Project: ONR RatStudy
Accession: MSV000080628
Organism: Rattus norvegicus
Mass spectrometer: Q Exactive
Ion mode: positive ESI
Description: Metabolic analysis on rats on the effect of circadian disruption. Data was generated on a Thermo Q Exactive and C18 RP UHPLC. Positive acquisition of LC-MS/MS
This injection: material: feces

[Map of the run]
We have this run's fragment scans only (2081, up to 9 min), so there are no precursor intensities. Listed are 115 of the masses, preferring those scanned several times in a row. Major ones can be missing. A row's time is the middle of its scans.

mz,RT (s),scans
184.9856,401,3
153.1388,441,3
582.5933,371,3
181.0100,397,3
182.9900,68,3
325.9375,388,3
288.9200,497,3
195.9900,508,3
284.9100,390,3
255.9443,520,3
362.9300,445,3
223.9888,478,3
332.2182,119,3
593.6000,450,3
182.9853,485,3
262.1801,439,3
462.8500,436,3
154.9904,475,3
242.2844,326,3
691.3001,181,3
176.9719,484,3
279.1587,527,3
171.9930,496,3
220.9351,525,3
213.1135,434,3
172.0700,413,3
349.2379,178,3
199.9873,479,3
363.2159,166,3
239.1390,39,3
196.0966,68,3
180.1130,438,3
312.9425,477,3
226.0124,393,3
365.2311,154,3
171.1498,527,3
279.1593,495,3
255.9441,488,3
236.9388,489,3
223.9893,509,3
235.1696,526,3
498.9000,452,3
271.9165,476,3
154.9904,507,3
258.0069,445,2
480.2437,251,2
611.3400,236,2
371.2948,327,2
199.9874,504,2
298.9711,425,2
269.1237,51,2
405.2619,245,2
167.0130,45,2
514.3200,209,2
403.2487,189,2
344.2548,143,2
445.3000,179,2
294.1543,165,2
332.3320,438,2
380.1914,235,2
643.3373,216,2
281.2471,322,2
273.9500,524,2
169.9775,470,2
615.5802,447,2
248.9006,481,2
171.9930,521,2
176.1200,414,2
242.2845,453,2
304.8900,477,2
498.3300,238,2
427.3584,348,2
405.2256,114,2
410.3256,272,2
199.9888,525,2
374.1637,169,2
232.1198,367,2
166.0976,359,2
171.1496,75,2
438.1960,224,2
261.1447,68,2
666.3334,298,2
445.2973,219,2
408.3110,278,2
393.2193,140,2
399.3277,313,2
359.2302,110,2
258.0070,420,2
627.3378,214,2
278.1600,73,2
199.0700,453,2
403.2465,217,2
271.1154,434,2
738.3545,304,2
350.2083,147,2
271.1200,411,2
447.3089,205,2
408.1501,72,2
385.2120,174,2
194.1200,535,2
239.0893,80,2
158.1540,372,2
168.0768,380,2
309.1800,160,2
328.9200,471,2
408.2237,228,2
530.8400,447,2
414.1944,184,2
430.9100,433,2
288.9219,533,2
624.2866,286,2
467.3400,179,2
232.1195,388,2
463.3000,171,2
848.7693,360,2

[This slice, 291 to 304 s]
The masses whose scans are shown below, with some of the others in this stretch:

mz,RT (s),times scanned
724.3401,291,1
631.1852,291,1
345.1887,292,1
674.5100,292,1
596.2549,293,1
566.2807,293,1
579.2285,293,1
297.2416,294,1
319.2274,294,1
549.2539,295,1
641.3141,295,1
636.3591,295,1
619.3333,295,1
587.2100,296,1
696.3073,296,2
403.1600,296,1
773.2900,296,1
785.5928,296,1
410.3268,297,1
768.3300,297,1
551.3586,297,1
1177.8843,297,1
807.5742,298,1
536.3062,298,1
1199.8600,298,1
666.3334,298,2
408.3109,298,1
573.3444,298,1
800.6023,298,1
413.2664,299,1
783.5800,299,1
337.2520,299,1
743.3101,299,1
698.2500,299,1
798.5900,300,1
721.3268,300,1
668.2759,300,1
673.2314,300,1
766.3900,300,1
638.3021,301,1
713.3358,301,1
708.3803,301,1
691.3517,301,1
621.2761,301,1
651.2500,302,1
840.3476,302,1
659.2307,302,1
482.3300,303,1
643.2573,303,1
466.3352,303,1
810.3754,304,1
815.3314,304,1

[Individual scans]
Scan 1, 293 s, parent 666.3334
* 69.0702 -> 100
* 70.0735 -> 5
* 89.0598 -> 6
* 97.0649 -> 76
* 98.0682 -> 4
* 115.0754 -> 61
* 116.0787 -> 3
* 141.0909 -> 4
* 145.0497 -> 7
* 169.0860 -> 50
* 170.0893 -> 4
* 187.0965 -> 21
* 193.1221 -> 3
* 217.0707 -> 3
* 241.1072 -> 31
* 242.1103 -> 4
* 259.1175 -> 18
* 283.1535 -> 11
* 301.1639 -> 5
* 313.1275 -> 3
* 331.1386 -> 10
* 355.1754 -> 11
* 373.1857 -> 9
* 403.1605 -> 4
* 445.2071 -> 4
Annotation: Low-mass fragments fit 89.0598 C4H9O2+, 69.0702 C5H9+. Ranked ion formulas (unconfirmed): C30H52NO15+, score 0.36. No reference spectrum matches.

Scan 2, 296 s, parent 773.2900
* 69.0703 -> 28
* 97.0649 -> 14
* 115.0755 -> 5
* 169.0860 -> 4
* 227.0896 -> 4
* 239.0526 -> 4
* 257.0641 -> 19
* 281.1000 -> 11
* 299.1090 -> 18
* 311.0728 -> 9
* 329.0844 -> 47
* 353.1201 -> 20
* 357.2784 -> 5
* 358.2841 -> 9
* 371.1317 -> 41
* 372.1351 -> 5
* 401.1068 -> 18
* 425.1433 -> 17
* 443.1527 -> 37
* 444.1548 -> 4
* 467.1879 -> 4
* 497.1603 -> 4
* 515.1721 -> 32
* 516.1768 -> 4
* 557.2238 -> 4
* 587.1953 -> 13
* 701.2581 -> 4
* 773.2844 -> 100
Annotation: Low-mass fragments fit 69.0703 C5H9+. No confident formula. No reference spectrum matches.

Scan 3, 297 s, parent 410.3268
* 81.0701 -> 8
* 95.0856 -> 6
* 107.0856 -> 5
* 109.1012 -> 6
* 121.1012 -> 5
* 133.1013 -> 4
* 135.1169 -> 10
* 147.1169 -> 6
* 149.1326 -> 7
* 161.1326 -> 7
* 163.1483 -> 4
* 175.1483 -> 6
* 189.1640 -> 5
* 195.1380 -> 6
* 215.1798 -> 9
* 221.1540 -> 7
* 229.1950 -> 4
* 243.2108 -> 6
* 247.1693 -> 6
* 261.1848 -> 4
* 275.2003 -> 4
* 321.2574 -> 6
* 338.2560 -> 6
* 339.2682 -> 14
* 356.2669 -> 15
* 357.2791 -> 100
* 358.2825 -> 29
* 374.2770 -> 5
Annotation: C24H40O4, seen as [M+NH4]+. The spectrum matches Deoxycholic acid, CC(CCC(=O)O)C1CCC2C3CCC4CC(O)CCC4(C)C3CC(O)C12C (MSI level 2). Alternative with the same formula: ChenoDeoxyCholic acid (CC(CCC(=O)O)C1CCC2C3C(O)CC4CC(O)CCC4(C)C3CCC12C).
Assigned peaks:
- 81.0701 = C6H9+
- 95.0856 = C7H11+
- 107.0856 = C8H11+
- 109.1012 = C8H13+
- 121.1012 = C9H13+
- 133.1013 = C10H13+
- 135.1169 = C10H15+
- 147.1169 = C11H15+
- 149.1326 = C11H17+
- 161.1326 = C12H17+
- 163.1483 = C12H19+
- 175.1483 = C13H19+
- 189.1640 = C14H21+
- 195.1380 = C12H19O2+
- 215.1798 = C16H23+
- 221.1540 = C14H21O2+
- 321.2574 = C24H33+
- 339.2682 = C24H35O+
- 357.2791 = C24H37O2+ (2 H2O + NH3 lost)

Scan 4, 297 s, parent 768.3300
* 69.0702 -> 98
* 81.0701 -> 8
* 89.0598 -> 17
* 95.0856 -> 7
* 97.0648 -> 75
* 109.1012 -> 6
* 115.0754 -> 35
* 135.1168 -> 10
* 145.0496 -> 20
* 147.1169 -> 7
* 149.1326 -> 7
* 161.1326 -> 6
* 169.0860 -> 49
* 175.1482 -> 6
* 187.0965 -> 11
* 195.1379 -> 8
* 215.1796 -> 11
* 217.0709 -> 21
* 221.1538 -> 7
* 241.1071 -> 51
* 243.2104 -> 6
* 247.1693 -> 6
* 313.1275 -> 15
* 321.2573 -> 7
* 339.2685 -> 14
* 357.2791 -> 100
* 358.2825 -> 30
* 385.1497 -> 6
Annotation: Low-mass fragments fit 161.1326 C12H17+, 149.1326 C11H17+, 147.1169 C11H15+, 135.1168 C10H15+, 109.1012 C8H13+, 95.0856 C7H11+, 89.0598 C4H9O2+, 81.0701 C6H9+, 69.0702 C5H9+. Possible markers: 89.0598 (polyethylene glycol unit). No confident formula. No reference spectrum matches.

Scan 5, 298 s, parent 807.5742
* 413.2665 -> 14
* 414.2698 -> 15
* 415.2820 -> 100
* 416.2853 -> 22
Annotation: Comes out with scan 3, and together they fit one molecule, C24H40O4, as [M+NH4]+ there and [2M+Na]+ here. The ion is then C48H80NaO8+.

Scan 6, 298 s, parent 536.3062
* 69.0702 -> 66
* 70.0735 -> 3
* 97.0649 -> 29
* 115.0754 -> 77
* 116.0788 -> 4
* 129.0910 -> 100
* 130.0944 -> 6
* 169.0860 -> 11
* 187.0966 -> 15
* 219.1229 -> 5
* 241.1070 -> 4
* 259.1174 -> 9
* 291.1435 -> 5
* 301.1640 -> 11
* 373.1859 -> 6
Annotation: Likely formula C25H42O11 ([M+NH4]+, ion C25H46NO11+). (p = 0.98).
Assigned peaks:
- 69.0702 = C5H9+
- 97.0649 = C6H9O+
- 115.0754 = C6H11O2+
- 129.0910 = C7H13O2+
- 169.0860 = C9H13O3+
- 187.0966 = C9H15O4+
- 219.1229 = C10H19O5+
- 259.1174 = C12H19O6+
- 291.1435 = C13H23O7+
- 301.1640 = C15H25O6+
- 373.1859 = C18H29O8+

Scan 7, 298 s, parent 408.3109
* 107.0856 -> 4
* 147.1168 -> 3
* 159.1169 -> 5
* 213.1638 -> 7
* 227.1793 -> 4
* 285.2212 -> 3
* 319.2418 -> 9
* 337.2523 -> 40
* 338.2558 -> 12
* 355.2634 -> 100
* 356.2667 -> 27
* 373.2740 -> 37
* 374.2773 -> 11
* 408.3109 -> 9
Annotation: Ion formula C24H42NO4+; adduct and structure open. (p = 1.00).
Assigned peaks:
- 159.1169 = C12H15+
- 213.1638 = C16H21+
- 319.2418 = C24H31+
- 337.2523 = C24H33O+
- 355.2634 = C24H35O2+ (2 H2O + NH3 lost)
- 373.2740 = C24H37O3+ (H2O + NH3 lost)
- 408.3109 = precursor

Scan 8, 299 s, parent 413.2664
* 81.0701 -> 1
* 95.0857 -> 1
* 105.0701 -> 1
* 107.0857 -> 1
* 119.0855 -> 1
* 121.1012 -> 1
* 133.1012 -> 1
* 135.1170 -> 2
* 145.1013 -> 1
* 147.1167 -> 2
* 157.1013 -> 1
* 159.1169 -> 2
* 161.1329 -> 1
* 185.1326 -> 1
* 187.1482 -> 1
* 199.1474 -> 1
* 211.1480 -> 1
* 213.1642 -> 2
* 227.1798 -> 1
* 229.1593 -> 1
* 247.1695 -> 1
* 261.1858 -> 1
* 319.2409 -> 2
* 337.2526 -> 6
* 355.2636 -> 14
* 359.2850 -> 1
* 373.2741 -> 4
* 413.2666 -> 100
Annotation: Ion formula C24H38NaO4+; adduct and structure open. (p = 1.00). Likely class: Steroids and steroid derivatives.
Assigned peaks:
- 81.0701 = C6H9+
- 95.0857 = C7H11+
- 105.0701 = C8H9+
- 107.0857 = C8H11+
- 119.0855 = C9H11+
- 121.1012 = C9H13+
- 133.1012 = C10H13+
- 135.1170 = C10H15+
- 145.1013 = C11H13+
- 147.1167 = C11H15+
- 157.1013 = C12H13+
- 159.1169 = C12H15+
- 161.1329 = C12H17+
- 185.1326 = C14H17+
- 187.1482 = C14H19+
- 199.1474 = C15H19+
- 211.1480 = C16H19+
- 213.1642 = C16H21+
- 227.1798 = C17H23+
- 229.1593 = C16H21O+
- 247.1695 = C16H23O2+
- 261.1858 = C17H25O2+
- 355.2636 = C24H35O2+
- 373.2741 = C24H37O3+ (HNaO lost)
- 413.2666 = precursor

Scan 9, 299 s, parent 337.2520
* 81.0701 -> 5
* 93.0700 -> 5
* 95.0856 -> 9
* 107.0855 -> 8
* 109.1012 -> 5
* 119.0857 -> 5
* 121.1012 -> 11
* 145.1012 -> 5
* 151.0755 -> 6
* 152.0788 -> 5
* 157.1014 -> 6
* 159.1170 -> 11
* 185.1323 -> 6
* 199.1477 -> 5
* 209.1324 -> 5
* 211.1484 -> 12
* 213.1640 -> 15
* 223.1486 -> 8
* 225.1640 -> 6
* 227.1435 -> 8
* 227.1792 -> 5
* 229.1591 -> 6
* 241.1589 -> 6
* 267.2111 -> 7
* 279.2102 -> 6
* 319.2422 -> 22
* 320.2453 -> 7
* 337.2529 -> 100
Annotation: Ion formula C24H33O+; adduct and structure open. (p = 0.99).
Assigned peaks:
- 81.0701 = C6H9+
- 93.0700 = C7H9+
- 95.0856 = C7H11+
- 107.0855 = C8H11+
- 109.1012 = C8H13+
- 119.0857 = C9H11+
- 121.1012 = C9H13+
- 145.1012 = C11H13+
- 157.1014 = C12H13+
- 159.1170 = C12H15+
- 185.1323 = C14H17+
- 199.1477 = C15H19+
- 209.1324 = C16H17+
- 211.1484 = C16H19+
- 213.1640 = C16H21+
- 223.1486 = C17H19+
- 225.1640 = C17H21+
- 227.1435 = C16H19O+
- 227.1792 = C17H23+
- 229.1591 = C16H21O+
- 241.1589 = C17H21O+ (C7H12 lost)
- 267.2111 = C20H27+ (C4H6O lost)
- 279.2102 = C21H27+ (C3H6O lost)
- 319.2422 = C24H31+ (H2O lost)
- 337.2529 = precursor

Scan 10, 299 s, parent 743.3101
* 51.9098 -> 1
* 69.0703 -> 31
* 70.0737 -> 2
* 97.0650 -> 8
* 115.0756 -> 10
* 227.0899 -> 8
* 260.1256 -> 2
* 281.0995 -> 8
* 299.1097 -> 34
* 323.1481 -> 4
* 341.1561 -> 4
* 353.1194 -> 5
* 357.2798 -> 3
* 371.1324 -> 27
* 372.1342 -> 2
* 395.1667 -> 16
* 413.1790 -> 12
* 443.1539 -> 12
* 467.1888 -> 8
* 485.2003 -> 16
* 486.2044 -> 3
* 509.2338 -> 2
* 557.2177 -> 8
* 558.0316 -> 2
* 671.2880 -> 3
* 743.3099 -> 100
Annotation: Low-mass fragments fit 69.0703 C5H9+. Ranked ion formulas (unconfirmed): C33H52NaO17+, score 0.26. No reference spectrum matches.

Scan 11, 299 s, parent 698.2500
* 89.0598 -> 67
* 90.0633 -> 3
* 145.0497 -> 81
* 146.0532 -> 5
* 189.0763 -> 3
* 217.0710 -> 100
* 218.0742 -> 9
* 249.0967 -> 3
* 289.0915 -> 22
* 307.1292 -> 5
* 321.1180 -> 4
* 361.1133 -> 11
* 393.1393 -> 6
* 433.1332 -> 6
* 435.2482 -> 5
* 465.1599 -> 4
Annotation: Best ion formula, uncertain: C28H44NO19+. (p = 0.76).
Assigned peaks:
- 89.0598 = C4H9O2+
- 145.0497 = C6H9O4+
- 217.0710 = C9H13O6+
- 289.0915 = C12H17O8+
- 321.1180 = C13H21O9+
- 361.1133 = C15H21O10+
- 393.1393 = C16H25O11+
- 433.1332 = C18H25O12+

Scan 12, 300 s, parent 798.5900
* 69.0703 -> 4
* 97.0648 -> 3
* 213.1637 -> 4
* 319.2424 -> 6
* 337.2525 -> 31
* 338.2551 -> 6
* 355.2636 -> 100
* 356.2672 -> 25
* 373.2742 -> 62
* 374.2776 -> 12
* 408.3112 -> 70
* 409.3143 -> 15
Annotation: Ion formula C48H80NO8+; adduct and structure open. This ion alone may not settle the call. (p = 0.90).
Assigned peaks:
- 69.0703 = C5H9+
- 319.2424 = C24H31+
- 337.2525 = C24H33O+
- 355.2636 = C24H35O2+
- 373.2742 = C24H37O3+
- 408.3112 = C24H42NO4+

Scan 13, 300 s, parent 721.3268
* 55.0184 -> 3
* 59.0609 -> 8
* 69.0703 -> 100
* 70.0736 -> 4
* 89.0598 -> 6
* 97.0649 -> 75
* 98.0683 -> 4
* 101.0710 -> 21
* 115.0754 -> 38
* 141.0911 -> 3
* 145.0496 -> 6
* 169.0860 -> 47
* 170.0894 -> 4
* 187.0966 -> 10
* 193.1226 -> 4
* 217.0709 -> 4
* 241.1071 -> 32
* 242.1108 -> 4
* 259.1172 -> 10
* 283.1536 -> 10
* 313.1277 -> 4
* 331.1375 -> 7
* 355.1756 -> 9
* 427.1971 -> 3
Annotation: Low-mass fragments fit 101.0710 C4H9N2O+, 89.0598 C4H9O2+, 69.0703 C5H9+, 59.0609 C2H7N2+. No confident formula. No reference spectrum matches.

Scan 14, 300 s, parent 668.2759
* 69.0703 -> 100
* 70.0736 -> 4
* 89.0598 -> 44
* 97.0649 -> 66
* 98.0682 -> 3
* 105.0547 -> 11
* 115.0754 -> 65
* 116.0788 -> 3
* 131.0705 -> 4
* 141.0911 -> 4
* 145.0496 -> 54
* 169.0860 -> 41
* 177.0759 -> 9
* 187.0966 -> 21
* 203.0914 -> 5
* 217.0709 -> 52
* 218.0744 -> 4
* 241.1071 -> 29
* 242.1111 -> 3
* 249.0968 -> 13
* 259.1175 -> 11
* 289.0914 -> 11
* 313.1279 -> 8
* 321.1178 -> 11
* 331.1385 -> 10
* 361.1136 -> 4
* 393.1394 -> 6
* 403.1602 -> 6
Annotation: Low-mass fragments fit 105.0547 C4H9O3+, 89.0598 C4H9O2+, 69.0703 C5H9+. Possible markers: 89.0598 (polyethylene glycol unit). Ranked ion formulas (unconfirmed): C28H46NO17+, score 0.47. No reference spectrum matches.

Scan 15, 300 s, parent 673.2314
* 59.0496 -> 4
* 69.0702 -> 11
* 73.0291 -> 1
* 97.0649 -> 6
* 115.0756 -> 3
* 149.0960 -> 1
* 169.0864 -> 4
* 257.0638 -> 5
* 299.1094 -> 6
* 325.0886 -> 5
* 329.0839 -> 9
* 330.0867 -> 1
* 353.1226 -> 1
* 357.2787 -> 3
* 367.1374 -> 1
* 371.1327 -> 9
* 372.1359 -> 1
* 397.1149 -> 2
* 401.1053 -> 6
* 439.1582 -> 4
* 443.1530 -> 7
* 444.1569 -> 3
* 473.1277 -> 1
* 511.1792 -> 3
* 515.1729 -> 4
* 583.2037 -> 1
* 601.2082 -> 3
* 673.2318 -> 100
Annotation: Best ion formula, uncertain: C28H42NaO17+. (p = 0.53).
Assigned peaks:
- 59.0496 = C3H7O+
- 69.0702 = C5H9+
- 73.0291 = C3H5O2+
- 97.0649 = C6H9O+
- 115.0756 = C6H11O2+
- 149.0960 = C10H13O+
- 169.0864 = C9H13O3+
- 257.0638 = C9H14NaO7+
- 299.1094 = C12H20NaO7+
- 325.0886 = C13H18NaO8+
- 329.0839 = C12H18NaO9+
- 397.1149 = C18H21O10+
- 401.1053 = C15H22NaO11+
- 511.1792 = C22H32NaO12+
- 515.1729 = C21H32NaO13+
- 601.2082 = C25H38NaO15+ (C3H4O2 lost)
- 673.2318 = precursor

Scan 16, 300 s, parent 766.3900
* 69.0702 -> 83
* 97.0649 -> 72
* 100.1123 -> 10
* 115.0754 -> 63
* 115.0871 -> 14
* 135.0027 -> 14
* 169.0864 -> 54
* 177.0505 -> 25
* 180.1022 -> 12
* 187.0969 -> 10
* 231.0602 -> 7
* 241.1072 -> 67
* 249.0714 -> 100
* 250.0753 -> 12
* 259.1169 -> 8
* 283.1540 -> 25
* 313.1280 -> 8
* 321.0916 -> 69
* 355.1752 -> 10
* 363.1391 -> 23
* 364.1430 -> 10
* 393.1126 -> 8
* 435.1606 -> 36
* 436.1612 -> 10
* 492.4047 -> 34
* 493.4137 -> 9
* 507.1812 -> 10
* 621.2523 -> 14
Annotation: Low-mass fragments fit 115.0871 C5H11N2O+, 100.1123 C6H14N+, 69.0702 C5H9+. No confident formula. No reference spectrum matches.

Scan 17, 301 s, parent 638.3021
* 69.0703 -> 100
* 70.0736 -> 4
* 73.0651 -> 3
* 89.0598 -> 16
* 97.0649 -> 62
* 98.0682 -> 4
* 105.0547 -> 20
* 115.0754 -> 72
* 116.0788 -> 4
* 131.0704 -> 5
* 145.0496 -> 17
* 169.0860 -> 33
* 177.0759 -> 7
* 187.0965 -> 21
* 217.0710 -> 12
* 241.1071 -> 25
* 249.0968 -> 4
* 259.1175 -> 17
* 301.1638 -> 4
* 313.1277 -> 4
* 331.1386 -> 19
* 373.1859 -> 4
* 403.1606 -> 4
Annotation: Low-mass fragments fit 105.0547 C4H9O3+, 89.0598 C4H9O2+, 69.0703 C5H9+. Possible markers: 89.0598 (polyethylene glycol unit). Ranked ion formulas (unconfirmed): C28H48NO15+, score 0.17. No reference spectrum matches.

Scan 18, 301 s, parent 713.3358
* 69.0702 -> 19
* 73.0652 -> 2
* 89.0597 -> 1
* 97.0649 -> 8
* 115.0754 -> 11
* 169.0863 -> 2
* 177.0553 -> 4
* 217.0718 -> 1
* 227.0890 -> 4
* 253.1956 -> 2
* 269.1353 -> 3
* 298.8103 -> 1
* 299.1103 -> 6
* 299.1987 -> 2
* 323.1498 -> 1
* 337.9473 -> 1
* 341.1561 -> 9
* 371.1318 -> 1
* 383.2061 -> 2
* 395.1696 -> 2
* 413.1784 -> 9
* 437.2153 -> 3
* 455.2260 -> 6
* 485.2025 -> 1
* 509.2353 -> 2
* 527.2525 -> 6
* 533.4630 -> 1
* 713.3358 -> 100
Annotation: Low-mass fragments fit 89.0597 C4H9O2+, 73.0652 C4H9O+, 69.0702 C5H9+. Ranked ion formulas (unconfirmed): C33H54NaO15+, score 0.14. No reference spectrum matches.

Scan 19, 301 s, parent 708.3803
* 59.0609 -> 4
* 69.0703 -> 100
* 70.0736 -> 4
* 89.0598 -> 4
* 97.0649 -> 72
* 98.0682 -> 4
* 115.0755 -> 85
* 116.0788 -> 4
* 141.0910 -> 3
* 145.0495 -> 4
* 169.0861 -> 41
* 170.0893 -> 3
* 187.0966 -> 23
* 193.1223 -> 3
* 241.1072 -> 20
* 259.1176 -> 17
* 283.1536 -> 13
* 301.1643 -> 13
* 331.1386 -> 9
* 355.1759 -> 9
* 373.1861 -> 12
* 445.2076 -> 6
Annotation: Low-mass fragments fit 69.0703 C5H9+. Ranked ion formulas (unconfirmed): C33H58NO15+, score 0.30. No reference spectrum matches.

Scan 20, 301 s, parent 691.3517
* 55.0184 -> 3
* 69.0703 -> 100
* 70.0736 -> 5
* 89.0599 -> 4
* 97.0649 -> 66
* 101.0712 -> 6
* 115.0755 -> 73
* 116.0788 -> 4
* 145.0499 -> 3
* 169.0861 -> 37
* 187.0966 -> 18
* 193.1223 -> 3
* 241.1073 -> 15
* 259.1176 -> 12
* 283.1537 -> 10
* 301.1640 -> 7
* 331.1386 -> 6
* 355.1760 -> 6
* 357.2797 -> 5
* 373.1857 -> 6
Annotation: Low-mass fragments fit 101.0712 C4H9N2O+, 69.0703 C5H9+. Ranked ion formulas (unconfirmed): C33H55O15+, score 0.17. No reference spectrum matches.

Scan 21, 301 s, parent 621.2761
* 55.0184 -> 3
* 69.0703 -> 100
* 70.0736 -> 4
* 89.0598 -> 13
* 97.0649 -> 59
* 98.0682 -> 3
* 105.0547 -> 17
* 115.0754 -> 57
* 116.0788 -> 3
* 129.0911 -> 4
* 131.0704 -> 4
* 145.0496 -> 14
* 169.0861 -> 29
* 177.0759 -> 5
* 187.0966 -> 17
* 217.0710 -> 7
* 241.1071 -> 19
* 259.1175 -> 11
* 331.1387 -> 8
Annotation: Low-mass fragments fit 105.0547 C4H9O3+, 89.0598 C4H9O2+, 69.0703 C5H9+. Ranked ion formulas (unconfirmed): C28H45O15+, score 0.45. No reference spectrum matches.

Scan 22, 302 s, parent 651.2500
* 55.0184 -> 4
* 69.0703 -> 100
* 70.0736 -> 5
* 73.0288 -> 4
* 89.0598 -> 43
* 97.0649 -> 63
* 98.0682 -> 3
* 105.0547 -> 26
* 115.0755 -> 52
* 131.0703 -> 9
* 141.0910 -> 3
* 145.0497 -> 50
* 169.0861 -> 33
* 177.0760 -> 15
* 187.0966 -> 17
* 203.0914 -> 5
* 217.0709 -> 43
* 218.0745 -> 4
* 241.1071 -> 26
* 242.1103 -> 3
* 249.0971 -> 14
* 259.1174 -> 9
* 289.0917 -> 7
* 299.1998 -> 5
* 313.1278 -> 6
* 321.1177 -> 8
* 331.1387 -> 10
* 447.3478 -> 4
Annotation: Ranked ion formulas (unconfirmed): C28H43O17+, score 0.54. The first would be C28H42O17 as [M+H]+. Assuming C28H43O17+: fragments: 331.1387 C15H23O8+, 321.1177 C13H21O9+, 313.1278 C15H21O7+, 299.1998 C20H27O2+, 289.0917 C12H17O8+, 259.1174 C12H19O6+, 249.0971 C10H17O7+, 241.1071 C12H17O5+, 217.0709 C9H13O6+, 203.0914 C9H15O5+, 187.0966 C9H15O4+, 177.0760 C7H13O5+, 169.0861 C9H13O3+, 145.0497 C6H9O4+, 131.0703 C6H11O3+, 115.0755 C6H11O2+, 105.0547 C4H9O3+, 97.0649 C6H9O+, 89.0598 C4H9O2+, 73.0288 C3H5O2+, 69.0703 C5H9+, 55.0184 C3H3O+. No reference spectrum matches.

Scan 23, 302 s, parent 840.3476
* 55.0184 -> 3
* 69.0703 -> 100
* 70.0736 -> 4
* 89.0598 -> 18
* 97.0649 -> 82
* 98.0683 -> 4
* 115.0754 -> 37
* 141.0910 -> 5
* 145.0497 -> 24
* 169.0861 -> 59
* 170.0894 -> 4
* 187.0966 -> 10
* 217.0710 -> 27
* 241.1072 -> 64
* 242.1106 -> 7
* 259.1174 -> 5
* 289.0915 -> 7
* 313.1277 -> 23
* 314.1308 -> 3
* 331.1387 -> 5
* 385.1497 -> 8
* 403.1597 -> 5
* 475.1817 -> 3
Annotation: Low-mass fragments fit 89.0598 C4H9O2+, 69.0703 C5H9+. Possible markers: 89.0598 (polyethylene glycol unit). No confident formula. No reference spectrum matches.

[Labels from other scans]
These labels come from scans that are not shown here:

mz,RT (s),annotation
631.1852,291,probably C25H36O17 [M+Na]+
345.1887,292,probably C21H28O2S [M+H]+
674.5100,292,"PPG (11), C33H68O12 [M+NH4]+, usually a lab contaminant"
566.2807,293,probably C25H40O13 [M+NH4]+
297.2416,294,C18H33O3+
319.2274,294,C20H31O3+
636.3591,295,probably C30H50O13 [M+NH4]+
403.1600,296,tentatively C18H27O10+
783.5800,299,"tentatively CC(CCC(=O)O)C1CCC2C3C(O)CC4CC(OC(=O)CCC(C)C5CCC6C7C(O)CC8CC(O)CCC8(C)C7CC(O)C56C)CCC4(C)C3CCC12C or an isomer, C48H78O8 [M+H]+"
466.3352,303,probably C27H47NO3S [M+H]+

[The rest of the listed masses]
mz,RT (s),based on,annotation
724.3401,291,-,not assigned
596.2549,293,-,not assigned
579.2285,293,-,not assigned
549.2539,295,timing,probably [M+H]+ of the molecule that gives 566.2807 (C25H40O13)
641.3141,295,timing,probably [M+Na]+ of the molecule that gives 636.3591 (C30H50O13)
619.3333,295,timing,probably [M+H]+ of the molecule that gives 636.3591 (C30H50O13)
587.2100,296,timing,probably [M+K]+ of the molecule that gives 566.2807 (C25H40O13)
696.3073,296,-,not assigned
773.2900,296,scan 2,not assigned
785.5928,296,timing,probably [2M+H]+ of the molecule that gives 410.3268 (putatively Deoxycholic acid or an isomer)
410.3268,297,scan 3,"putatively Deoxycholic acid or an isomer, C24H40O4 [M+NH4]+"
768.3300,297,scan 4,not assigned
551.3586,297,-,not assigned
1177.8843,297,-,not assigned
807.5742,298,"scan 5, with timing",probably [2M+Na]+ of the molecule that gives 410.3268 (putatively Deoxycholic acid or an isomer)
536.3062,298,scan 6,probably C25H42O11 [M+NH4]+
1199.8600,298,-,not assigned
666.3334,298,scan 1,not assigned
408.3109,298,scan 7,C24H42NO4+
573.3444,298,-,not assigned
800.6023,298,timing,probably [M+NH4]+ of the molecule that gives 783.5800 (C48H78O8)
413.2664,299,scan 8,C24H38NaO4+
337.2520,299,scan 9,C24H33O+
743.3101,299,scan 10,not assigned
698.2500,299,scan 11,tentatively C28H44NO19+
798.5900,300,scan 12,probably C48H80NO8+
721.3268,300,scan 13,not assigned
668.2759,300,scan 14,not assigned
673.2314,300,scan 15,tentatively C28H42NaO17+
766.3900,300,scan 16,not assigned
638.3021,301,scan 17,not assigned
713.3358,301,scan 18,not assigned
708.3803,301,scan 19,not assigned
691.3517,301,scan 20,not assigned
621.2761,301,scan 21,not assigned
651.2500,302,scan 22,not assigned
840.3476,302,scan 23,not assigned
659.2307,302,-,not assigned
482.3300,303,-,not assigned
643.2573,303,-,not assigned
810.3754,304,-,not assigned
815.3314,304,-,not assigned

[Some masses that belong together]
- At 293 s, 3 masses probably come from one molecule, C25H40O13: 566.2807 [M+NH4]+, 549.2539 [M+H]+ and 587.2100 [M+K]+.
- At 295 s, 3 masses probably come from one molecule, C30H50O13: 636.3591 [M+NH4]+, 619.3333 [M+H]+ and 641.3141 [M+Na]+.
- At 297 s, 3 masses probably come from one molecule, putatively Deoxycholic acid or an isomer (C24H40O4): 410.3268 [M+NH4]+, 785.5928 [2M+H]+ and 807.5742 [2M+Na]+.
- At 299 s, 2 masses probably come from one molecule, tentatively CC(CCC(=O)O)C1CCC2C3C(O)CC4CC(OC(=O)CCC(C)C5CCC6C7C(O)CC8CC(O)CCC8(C)C7CC(O)C56C)CCC4(C)C3CCC12C or an isomer (C48H78O8): 783.5800 [M+H]+ and 800.6023 [M+NH4]+.